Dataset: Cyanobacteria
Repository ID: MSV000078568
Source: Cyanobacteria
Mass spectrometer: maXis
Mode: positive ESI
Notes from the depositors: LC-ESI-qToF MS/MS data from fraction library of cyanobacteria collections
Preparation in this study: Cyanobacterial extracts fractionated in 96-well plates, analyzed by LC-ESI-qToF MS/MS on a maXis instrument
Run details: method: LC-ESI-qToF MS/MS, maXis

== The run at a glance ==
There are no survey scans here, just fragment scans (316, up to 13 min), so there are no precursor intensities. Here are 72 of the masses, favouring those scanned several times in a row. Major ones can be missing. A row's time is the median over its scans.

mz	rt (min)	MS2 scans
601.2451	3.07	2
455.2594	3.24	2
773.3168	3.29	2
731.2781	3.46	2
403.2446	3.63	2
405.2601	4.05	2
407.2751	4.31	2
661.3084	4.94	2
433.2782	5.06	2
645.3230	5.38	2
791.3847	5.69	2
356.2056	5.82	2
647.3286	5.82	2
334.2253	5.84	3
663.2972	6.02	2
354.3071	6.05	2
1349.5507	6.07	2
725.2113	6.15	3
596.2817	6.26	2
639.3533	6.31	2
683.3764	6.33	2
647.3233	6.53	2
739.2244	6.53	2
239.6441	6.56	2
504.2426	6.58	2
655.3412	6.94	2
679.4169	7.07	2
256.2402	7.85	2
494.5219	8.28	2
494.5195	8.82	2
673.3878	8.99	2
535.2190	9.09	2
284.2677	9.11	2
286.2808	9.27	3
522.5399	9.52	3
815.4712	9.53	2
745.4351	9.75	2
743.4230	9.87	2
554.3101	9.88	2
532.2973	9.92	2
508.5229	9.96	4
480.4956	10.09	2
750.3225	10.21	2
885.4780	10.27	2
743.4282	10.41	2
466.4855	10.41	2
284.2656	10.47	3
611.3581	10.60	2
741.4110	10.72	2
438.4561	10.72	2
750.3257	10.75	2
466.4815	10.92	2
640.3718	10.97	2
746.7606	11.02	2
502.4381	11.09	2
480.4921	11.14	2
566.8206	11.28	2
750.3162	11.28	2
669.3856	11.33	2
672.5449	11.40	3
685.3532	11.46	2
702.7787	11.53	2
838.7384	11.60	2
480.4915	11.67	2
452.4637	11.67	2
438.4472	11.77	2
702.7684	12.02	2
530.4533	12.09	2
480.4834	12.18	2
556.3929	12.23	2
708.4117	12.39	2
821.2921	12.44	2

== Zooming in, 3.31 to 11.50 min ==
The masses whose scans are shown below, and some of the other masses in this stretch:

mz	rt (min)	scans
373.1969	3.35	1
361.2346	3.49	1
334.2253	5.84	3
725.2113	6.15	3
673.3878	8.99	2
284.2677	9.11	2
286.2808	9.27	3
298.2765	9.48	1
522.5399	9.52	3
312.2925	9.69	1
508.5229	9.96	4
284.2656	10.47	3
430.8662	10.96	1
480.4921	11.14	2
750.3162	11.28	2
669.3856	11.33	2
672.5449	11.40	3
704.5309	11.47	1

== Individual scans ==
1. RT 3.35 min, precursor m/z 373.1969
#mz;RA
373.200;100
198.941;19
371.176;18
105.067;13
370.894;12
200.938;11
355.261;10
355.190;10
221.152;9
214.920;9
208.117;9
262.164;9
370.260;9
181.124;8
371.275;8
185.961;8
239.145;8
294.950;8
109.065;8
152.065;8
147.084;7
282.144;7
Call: Best ion formula, uncertain: C20H30NaO5+. A better scan would help confirm this.

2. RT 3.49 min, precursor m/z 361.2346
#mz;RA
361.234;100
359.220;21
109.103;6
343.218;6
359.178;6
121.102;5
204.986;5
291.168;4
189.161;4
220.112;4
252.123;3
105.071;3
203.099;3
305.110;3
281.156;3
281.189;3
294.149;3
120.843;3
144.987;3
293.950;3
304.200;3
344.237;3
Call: Best ion formula, uncertain: C22H33O4+. A better scan would help confirm this.

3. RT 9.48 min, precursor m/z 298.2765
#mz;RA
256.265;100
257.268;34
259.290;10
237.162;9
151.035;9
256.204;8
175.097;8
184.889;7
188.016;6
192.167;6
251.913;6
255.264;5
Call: Best ion formula, uncertain: C18H36NO2+. Confidence 0.70.
Assigned peaks: 256.265 C16H34NO+ (loss of C2H2O)

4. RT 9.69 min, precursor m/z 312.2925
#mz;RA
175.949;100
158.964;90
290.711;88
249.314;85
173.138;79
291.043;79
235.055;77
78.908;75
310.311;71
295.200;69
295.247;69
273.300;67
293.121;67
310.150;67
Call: Best ion formula, uncertain: C19H38NO2+. A better scan would help confirm this.

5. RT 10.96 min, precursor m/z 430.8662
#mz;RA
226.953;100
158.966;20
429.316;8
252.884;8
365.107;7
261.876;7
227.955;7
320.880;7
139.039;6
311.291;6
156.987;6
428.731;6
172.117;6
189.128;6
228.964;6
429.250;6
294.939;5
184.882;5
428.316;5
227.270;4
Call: Reads as inorganic or metal-containing ion. Confidence 0.80.

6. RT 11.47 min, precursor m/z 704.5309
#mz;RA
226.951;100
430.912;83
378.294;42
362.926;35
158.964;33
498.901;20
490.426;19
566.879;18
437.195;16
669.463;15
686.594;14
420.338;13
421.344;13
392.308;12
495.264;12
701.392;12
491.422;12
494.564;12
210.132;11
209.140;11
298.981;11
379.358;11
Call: Best ion formula, uncertain: C39H76O8P+. The selected precursor is its M+1 isotope peak.

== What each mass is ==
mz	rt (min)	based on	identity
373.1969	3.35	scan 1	tentatively C20H30NaO5+
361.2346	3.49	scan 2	tentatively C22H33O4+
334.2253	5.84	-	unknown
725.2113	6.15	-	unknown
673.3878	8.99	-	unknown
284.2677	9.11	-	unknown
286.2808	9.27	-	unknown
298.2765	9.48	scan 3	tentatively C18H36NO2+
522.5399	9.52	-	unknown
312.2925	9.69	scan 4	tentatively C19H38NO2+
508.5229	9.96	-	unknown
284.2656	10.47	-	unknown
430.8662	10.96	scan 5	probably an inorganic or metal-containing ion
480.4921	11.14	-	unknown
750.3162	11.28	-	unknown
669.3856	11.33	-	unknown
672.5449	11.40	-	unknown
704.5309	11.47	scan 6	perhaps an isotope peak of C39H76O8P+